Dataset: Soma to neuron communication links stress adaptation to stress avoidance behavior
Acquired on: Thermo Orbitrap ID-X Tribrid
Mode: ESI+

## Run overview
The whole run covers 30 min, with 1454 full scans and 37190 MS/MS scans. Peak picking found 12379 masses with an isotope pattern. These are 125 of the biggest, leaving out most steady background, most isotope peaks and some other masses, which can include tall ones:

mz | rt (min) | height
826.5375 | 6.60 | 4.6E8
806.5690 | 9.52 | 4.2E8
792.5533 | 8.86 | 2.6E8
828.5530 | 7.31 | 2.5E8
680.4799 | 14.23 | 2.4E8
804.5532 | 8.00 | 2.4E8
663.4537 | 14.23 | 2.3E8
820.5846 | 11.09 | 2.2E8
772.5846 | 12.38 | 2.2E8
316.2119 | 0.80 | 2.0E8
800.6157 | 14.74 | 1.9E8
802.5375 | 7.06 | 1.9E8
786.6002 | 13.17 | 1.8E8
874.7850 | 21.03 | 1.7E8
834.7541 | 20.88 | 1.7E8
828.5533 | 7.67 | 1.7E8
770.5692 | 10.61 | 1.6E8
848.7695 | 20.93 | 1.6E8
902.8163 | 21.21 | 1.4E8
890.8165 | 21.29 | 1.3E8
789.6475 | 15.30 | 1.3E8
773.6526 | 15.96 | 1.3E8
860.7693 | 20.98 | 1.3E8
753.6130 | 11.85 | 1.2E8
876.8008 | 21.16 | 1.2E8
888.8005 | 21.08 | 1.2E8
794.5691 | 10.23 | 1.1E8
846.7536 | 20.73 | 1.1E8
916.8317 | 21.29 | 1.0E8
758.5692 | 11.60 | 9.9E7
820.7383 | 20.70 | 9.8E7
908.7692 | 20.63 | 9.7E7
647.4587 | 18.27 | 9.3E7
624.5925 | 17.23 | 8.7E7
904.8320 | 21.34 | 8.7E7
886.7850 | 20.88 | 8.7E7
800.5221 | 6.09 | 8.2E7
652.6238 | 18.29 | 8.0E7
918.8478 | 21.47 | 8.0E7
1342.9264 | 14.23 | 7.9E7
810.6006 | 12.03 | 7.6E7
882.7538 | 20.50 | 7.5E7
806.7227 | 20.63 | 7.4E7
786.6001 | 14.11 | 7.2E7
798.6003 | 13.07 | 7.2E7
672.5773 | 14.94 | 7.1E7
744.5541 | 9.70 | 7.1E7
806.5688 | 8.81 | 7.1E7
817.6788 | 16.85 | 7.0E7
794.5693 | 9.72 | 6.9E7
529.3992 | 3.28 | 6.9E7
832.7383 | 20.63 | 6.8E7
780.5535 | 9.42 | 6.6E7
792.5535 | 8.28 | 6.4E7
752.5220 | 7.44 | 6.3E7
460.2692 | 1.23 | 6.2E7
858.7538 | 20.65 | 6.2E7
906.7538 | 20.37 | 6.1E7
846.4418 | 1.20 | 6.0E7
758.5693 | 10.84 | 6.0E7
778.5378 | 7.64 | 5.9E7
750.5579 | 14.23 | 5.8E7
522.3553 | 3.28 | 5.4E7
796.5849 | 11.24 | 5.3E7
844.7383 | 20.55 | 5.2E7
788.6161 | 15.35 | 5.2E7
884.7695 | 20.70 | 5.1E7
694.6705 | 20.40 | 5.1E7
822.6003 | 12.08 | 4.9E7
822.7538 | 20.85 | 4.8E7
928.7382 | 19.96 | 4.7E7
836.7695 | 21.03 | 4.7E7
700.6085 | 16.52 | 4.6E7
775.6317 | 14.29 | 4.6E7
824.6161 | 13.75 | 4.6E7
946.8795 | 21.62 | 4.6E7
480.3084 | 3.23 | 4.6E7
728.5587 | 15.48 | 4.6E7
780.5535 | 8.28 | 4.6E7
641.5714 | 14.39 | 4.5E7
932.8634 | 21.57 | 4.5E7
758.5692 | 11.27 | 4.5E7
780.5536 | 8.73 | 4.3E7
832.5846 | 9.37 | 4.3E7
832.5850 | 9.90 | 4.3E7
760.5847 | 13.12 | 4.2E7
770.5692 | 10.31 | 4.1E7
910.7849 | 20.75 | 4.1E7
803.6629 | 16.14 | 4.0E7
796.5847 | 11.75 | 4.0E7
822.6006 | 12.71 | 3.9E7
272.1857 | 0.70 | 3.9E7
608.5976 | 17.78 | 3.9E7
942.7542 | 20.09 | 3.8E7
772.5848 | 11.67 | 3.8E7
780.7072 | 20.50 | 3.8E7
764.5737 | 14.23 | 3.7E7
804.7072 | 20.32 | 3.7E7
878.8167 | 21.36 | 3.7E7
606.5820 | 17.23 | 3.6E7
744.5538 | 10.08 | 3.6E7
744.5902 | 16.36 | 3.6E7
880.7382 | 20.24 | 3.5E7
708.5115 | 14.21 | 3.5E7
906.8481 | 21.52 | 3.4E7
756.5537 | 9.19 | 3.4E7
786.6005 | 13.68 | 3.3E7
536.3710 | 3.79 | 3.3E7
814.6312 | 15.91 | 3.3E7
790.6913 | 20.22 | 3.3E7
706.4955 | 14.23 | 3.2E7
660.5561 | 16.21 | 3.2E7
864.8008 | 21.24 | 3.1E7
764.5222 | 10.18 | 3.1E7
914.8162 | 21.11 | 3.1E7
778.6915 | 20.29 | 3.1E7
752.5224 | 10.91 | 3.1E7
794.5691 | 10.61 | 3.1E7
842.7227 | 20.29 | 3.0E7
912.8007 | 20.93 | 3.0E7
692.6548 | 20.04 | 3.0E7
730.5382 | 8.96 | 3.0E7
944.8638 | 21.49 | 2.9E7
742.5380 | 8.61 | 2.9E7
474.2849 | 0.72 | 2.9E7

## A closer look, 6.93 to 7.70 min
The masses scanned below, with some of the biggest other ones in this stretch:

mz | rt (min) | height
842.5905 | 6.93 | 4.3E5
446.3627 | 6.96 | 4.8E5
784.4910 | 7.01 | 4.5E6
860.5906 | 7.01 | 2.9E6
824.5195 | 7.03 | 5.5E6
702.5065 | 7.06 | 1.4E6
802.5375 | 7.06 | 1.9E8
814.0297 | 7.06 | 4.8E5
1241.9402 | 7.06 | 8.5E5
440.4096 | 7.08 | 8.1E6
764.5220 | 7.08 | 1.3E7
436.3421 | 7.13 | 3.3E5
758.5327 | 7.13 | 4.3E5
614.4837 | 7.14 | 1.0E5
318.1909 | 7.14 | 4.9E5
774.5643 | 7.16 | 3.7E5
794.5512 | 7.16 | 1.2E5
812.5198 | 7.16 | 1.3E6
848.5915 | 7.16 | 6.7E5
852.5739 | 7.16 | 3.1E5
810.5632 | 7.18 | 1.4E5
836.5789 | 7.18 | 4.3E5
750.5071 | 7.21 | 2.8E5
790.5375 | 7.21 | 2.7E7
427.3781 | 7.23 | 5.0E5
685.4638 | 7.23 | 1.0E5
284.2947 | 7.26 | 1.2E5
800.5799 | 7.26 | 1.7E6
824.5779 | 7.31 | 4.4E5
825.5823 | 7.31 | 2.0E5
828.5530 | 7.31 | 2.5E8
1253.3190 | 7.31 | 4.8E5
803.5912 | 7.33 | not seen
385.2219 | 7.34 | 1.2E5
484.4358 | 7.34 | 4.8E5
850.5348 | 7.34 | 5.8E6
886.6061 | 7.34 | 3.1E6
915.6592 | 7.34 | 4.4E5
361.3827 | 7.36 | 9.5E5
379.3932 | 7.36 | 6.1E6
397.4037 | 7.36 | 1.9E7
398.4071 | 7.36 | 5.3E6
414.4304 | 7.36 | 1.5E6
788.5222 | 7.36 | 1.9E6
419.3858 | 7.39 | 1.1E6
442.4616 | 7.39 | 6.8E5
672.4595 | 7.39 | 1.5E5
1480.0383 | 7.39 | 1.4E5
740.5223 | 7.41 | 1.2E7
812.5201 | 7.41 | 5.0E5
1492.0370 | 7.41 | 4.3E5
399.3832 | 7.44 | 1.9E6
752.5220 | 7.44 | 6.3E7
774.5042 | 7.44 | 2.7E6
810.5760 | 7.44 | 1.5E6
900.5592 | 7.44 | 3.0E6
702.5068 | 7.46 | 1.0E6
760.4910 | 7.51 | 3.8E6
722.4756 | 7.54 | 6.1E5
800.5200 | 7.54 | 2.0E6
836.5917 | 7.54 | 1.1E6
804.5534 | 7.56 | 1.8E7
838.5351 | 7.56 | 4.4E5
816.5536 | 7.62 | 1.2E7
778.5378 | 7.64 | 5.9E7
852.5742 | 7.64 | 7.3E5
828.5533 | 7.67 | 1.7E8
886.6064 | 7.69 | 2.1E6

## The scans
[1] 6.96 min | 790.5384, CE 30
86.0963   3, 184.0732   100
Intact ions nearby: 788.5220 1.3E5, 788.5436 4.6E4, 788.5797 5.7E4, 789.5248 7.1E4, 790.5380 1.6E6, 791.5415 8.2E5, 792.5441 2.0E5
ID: Tentative composition C45H77NO8P+.
Fragment ions: 184.0732: C5H15NO4P+

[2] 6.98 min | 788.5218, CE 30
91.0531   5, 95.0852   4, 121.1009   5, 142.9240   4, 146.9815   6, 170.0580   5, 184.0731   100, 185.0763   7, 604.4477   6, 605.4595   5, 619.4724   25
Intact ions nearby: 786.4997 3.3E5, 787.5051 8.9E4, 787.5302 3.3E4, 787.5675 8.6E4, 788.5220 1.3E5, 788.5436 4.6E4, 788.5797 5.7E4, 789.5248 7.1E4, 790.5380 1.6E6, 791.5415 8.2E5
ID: Tentative composition C45H75NO8P+.
Fragment ions: 91.0531: C7H7+; 95.0852: C7H11+; 121.1009: C9H13+; 170.0580: C4H13NO4P+; 184.0731: C5H15NO4P+; 604.4477: C36H63NO4P+ (loss of C9H12O4); 619.4724: C41H63O4+ (loss of C4H12NO4P)

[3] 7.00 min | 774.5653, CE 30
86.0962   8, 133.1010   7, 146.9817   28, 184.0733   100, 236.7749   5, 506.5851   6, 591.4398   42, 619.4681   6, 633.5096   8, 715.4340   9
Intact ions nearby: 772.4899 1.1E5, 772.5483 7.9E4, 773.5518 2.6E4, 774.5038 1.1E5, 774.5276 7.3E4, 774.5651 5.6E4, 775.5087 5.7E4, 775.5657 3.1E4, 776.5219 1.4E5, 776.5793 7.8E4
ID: Likely formula C42H80NO9P ([M+H]+, ion C42H81NO9P+).
Fragment ions: 86.0962: C5H12N+; 133.1010: C10H13+; 184.0733: C5H15NO4P+; 619.4681: C34H68O7P+ (loss of C8H13NO2); 633.5096: C39H69O6+

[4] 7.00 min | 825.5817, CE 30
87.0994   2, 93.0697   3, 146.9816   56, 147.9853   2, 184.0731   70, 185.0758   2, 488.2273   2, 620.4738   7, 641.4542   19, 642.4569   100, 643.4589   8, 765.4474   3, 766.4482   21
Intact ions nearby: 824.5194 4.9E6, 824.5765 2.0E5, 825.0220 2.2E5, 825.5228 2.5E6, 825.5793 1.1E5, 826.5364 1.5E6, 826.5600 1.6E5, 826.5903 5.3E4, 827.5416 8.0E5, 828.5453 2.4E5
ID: Tentative composition C46H83NO9P+. What was isolated is the M+1 isotope of that ion. The spectrum may be mixed.

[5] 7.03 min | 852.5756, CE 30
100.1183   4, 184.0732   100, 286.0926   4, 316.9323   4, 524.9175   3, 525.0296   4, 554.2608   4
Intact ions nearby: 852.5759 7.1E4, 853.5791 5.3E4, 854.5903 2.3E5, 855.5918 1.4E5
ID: Likely formula C47H83NO10P ([M]+, ion C47H83NO10P+).
Fragment ions: 184.0732: C5H15NO4P+

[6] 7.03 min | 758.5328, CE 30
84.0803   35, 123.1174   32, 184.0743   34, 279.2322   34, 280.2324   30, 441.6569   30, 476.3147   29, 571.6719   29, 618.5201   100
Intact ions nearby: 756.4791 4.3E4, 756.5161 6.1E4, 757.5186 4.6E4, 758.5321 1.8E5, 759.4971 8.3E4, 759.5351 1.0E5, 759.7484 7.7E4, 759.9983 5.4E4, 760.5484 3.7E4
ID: Likely formula C41H76NO9P ([M+H]+, ion C41H77NO9P+). A better scan would help confirm this.
Fragment ions: 84.0803: C5H10N+; 123.1174: C9H15+; 279.2322: C18H31O2+; 618.5201: C35H73NO5P+ (loss of C6H4O4)

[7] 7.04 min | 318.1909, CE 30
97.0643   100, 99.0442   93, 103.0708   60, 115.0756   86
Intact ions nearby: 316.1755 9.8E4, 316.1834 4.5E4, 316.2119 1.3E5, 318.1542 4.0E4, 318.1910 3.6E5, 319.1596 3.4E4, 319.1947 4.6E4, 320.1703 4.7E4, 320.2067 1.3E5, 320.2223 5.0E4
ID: Tentative composition C15H28NO6+.
Fragment ions: 97.0643: C6H9O+; 99.0442: C5H7O2+; 115.0756: C6H11O2+

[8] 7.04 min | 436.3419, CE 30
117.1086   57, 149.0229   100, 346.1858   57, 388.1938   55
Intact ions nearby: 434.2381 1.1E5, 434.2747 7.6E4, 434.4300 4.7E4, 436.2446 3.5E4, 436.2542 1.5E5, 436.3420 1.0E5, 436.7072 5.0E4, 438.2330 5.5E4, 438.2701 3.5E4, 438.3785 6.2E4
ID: Tentative composition C26H46NO4+. Much of the strong signal is not assigned to this ion. The spectrum may be mixed.

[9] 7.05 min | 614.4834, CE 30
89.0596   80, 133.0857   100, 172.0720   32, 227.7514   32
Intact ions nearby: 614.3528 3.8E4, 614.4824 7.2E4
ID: Likely formula C31H64O10 ([M+NH4]+, ion C31H68NO10+).
Candidates for C31H64O10 [M+NH4]+, with the chance of each: 0.26 CCCCCCCCCCCCCOCCOCCOCCOCCOCCOCCOCCOCCOCCO; 0.74 other
Fragment ions: 89.0596: C4H9O2+; 133.0857: C6H13O3+

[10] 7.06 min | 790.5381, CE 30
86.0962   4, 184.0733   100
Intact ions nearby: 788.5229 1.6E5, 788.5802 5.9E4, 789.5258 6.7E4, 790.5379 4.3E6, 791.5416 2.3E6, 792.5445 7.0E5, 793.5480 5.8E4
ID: Tentative composition C45H77NO8P+.
Fragment ions: 184.0733: C5H15NO4P+

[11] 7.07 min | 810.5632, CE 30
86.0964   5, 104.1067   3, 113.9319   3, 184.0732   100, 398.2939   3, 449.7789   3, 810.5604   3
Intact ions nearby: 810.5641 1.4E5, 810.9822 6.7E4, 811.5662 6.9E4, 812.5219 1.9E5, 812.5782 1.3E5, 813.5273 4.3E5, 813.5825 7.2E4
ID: Tentative composition C45H81NO9P+.
Fragment ions: 86.0964: C5H12N+; 184.0732: C5H15NO4P+; 810.5604: precursor

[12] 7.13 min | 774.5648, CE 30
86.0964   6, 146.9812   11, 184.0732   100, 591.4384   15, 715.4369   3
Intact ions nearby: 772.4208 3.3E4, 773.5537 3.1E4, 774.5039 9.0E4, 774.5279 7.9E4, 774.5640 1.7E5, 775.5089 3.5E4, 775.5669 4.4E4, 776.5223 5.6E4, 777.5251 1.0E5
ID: Likely formula C42H80NO9P ([M+H]+, ion C42H81NO9P+). Likely class: Glycerophospholipids.
Fragment ions: 86.0964: C5H12N+; 184.0732: C5H15NO4P+; 591.4384: C32H64O7P+ (loss of C10H17NO2)

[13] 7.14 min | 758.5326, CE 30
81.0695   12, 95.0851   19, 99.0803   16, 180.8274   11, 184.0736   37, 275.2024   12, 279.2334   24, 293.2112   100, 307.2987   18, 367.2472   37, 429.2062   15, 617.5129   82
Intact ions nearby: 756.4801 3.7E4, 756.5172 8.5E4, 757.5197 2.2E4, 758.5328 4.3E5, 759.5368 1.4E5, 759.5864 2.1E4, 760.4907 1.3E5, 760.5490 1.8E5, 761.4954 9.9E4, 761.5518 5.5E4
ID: Ion formula C41H77NO9P+; adduct and structure open. Likely class: Glycerophospholipids.
Fragment ions: 81.0695: C6H9+; 95.0851: C7H11+; 99.0803: C6H11O+; 184.0736: C5H15NO4P+; 293.2112: C18H29O3+; 307.2987: C21H39O+; 367.2472: C21H35O5+; 617.5129: C39H69O5+ (loss of C2H8NO4P)

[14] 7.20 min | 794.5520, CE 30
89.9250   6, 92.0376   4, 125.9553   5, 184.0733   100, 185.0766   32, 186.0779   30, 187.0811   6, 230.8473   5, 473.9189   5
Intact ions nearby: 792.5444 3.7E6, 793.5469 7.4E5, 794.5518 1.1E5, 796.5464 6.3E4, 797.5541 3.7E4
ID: Tentatively the lipid PC 36:7 (C44H74NO8P, [M+NH4]+). What was isolated is the M+1 isotope of that ion.

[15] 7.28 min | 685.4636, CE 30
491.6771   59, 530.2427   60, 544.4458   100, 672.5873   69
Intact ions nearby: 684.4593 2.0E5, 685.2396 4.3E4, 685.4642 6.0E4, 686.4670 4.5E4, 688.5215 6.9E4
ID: Tentative composition C37H67NO8P+. What was isolated is the M+1 isotope of that ion.

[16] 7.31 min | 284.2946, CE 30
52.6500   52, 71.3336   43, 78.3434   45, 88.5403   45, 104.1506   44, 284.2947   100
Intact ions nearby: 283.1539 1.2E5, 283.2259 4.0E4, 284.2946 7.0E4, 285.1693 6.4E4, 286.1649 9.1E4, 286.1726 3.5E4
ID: Tentative composition C18H38NO+. Possibly formed in the source. Much of the strong signal is not assigned to this ion.

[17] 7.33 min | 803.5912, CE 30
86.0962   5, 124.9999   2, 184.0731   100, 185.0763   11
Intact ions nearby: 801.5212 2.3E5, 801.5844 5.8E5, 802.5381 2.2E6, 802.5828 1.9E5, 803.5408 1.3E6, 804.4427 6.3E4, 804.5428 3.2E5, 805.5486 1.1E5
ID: Tentative composition C43H84N2O9P+. Another ion of the same compound would help confirm this.
Fragment ions: 86.0962: C5H12N+; 184.0731: C5H15NO4P+

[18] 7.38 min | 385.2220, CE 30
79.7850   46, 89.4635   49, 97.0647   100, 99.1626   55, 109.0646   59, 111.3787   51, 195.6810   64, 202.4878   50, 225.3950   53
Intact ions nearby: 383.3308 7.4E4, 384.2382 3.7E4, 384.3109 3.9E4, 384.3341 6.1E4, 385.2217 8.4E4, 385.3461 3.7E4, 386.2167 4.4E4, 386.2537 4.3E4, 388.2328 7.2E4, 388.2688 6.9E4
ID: Tentative composition C20H33O7+. Much of the strong signal is not assigned to this ion.

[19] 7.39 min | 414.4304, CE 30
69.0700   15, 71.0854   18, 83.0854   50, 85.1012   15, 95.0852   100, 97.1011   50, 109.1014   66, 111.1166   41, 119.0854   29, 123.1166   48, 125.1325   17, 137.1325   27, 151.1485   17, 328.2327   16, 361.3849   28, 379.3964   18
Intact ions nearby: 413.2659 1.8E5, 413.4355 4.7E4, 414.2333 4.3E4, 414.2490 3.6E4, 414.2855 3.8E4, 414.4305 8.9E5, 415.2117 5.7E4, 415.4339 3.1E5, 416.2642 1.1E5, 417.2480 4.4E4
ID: Ion formula C26H56NO2+; adduct and structure open.
Fragment ions: 69.0700: C5H9+; 71.0854: C5H11+; 83.0854: C6H11+; 85.1012: C6H13+; 95.0852: C7H11+; 97.1011: C7H13+; 109.1014: C8H13+; 111.1166: C8H15+; 123.1166: C9H15+; 125.1325: C9H17+; 137.1325: C10H17+; 151.1485: C11H19+

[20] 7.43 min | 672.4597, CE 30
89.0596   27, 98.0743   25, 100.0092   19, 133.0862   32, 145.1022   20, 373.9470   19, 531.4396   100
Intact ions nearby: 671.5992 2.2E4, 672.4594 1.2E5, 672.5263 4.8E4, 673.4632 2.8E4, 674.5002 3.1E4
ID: Fragments are those of a phosphatidylethanolamine. Mass fits PE 31:3, C36H66NO8P, as [M+H]+.
Fragment ions: 531.4396: C34H59O4+ (loss of C2H8NO4P)

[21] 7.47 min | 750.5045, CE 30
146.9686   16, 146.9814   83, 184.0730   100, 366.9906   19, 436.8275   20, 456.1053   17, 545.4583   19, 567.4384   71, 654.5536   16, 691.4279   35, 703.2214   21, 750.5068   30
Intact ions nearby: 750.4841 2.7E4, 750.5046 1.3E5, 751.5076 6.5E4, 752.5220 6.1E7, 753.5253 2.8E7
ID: Tentative composition C40H74NNaO8P+.
Fragment ions: 146.9814: C2H5NaO4P+; 545.4583: C38H59NO+•; 691.4279: C37H65NaO8P+ (loss of C3H9N); 750.5068: precursor

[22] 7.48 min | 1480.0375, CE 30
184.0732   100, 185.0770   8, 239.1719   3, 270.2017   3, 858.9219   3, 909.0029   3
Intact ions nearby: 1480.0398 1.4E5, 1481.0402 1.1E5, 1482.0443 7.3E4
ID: Tentative composition C82H149N2O16P2+.
Fragment ions: 184.0732: C5H15NO4P+

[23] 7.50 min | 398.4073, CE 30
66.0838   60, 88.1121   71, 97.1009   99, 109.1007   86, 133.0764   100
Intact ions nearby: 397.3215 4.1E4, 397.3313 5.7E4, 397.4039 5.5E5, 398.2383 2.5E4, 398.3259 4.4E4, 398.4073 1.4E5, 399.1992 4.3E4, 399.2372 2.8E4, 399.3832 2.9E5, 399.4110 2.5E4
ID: Tentative composition C26H53O2+. What was isolated is the M+1 isotope of that ion.

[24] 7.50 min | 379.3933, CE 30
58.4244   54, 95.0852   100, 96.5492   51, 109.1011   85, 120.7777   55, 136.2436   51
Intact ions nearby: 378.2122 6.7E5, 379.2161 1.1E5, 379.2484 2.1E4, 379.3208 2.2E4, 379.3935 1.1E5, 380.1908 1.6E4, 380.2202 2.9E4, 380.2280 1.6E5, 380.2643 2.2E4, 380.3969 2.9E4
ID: Appears at about the same time as scan 19, and together they fit one molecule, C26H52O2, as [M+NH4]+ there and [M+H-H2O]+ here. The ion is then C26H51O+.

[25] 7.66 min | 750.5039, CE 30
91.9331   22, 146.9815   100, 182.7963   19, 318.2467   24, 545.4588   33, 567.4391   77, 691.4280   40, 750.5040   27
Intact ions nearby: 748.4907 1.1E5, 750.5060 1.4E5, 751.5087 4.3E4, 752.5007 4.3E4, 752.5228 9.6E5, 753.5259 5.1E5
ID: Likely formula C40H74NO8P ([M+Na]+, ion C40H74NNaO8P+).
Fragment ions: 146.9815: C2H5NaO4P+; 545.4588: C38H59NO+•; 567.4391: C37H59O4+; 691.4280: C37H65NaO8P+ (loss of C3H9N); 750.5040: precursor

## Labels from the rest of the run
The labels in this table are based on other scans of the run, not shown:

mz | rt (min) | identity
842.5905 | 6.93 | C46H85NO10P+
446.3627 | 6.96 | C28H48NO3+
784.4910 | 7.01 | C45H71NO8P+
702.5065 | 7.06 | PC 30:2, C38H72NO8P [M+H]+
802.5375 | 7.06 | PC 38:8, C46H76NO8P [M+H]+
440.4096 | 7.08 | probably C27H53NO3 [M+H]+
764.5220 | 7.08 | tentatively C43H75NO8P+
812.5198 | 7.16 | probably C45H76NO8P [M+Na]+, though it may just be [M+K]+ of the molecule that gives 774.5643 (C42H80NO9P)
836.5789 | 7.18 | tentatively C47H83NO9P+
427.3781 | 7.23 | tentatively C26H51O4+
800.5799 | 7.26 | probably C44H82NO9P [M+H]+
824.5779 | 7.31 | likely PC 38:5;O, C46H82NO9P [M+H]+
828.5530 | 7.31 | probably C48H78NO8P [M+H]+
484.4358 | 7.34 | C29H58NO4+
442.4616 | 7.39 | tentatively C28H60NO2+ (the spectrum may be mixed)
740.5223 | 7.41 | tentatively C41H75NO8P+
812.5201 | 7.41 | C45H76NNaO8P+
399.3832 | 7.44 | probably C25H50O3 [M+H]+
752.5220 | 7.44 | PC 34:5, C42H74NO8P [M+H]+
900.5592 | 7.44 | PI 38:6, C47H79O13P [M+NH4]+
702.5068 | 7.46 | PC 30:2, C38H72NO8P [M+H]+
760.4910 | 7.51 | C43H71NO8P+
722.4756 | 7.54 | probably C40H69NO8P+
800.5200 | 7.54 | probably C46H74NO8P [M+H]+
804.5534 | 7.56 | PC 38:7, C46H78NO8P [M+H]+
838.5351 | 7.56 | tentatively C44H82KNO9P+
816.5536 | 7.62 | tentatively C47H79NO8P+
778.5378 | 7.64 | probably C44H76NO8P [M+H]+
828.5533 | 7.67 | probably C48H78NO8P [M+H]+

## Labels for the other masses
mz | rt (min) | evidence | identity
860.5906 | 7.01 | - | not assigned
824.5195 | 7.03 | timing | probably [M+Na]+ of the molecule that gives 802.5375 (PC 38:8)
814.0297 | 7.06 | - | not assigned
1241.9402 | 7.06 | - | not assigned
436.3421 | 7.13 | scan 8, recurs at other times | tentatively C26H46NO4+ (the spectrum may be mixed) (perhaps background, or a peak's tail)
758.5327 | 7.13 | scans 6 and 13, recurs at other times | probably C41H76NO9P [M+H]+ (perhaps background, or a peak's tail)
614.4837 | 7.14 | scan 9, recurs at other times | probably C31H64O10 [M+NH4]+ (perhaps background, or a peak's tail)
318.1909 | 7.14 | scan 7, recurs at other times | tentatively C15H28NO6+ (perhaps background, or a peak's tail)
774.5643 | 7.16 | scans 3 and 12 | probably C42H80NO9P [M+H]+
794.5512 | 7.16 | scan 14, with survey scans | probably an isotope peak of 790.5375
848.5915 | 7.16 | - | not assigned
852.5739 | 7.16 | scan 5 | probably C47H83NO10P [M]+
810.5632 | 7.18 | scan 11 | tentatively C45H81NO9P+
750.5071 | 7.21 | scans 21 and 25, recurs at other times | probably C40H74NO8P [M+Na]+ (perhaps background, or a peak's tail)
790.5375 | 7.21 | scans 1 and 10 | tentatively C45H77NO8P+
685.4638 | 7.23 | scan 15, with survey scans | probably an isotope peak of 684.4598
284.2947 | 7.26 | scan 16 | tentatively C18H38NO+ (the spectrum may be mixed)
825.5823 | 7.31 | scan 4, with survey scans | probably an isotope peak of 824.5779
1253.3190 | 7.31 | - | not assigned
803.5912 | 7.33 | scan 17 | tentatively C43H84N2O9P+ (not in the survey scan, so doubtful)
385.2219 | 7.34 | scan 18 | tentatively C20H33O7+ (the spectrum may be mixed)
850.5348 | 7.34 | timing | probably [M+Na]+ of the molecule that gives 828.5530 (C48H78NO8P)
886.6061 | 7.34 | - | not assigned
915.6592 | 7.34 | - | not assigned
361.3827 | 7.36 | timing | probably [M+H-2H2O]+ of the molecule that gives 414.4304 (C26H52O2)
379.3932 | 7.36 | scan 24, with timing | probably [M+H-H2O]+ of the molecule that gives 414.4304 (C26H52O2)
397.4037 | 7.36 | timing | probably [M+H]+ of the molecule that gives 414.4304 (C26H52O2)
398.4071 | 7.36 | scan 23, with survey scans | probably an isotope peak of 397.4037
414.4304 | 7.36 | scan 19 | C26H56NO2+, which with 397.4037, 419.3858, 379.3932 and 361.3827 fits [M+NH4]+ of C26H52O2
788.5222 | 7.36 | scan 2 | tentatively C45H75NO8P+
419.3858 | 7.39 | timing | probably [M+Na]+ of the molecule that gives 414.4304 (C26H52O2)
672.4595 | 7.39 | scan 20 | PE 31:3, C36H66NO8P [M+H]+
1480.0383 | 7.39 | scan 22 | tentatively C82H149N2O16P2+
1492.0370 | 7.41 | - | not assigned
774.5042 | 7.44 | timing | probably [M+Na]+ of the molecule that gives 752.5220 (PC 34:5)
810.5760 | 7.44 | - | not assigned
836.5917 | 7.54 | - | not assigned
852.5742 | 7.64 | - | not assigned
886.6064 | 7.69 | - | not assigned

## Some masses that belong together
- At 7.06 min, 2 masses probably come from one molecule, PC 38:8 (C46H76NO8P): 802.5375 [M+H]+ and 824.5195 [M+Na]+.
- At 7.31 min, 2 masses probably come from one molecule, C48H78NO8P: 828.5530 [M+H]+ and 850.5348 [M+Na]+.
- At 7.36 min, 5 masses probably come from one molecule, C26H52O2: 414.4304 [M+NH4]+, 397.4037 [M+H]+, 419.3858 [M+Na]+, 379.3932 [M+H-H2O]+ and 361.3827 [M+H-2H2O]+.
- At 7.44 min, 2 masses probably come from one molecule, PC 34:5 (C42H74NO8P): 752.5220 [M+H]+ and 774.5042 [M+Na]+.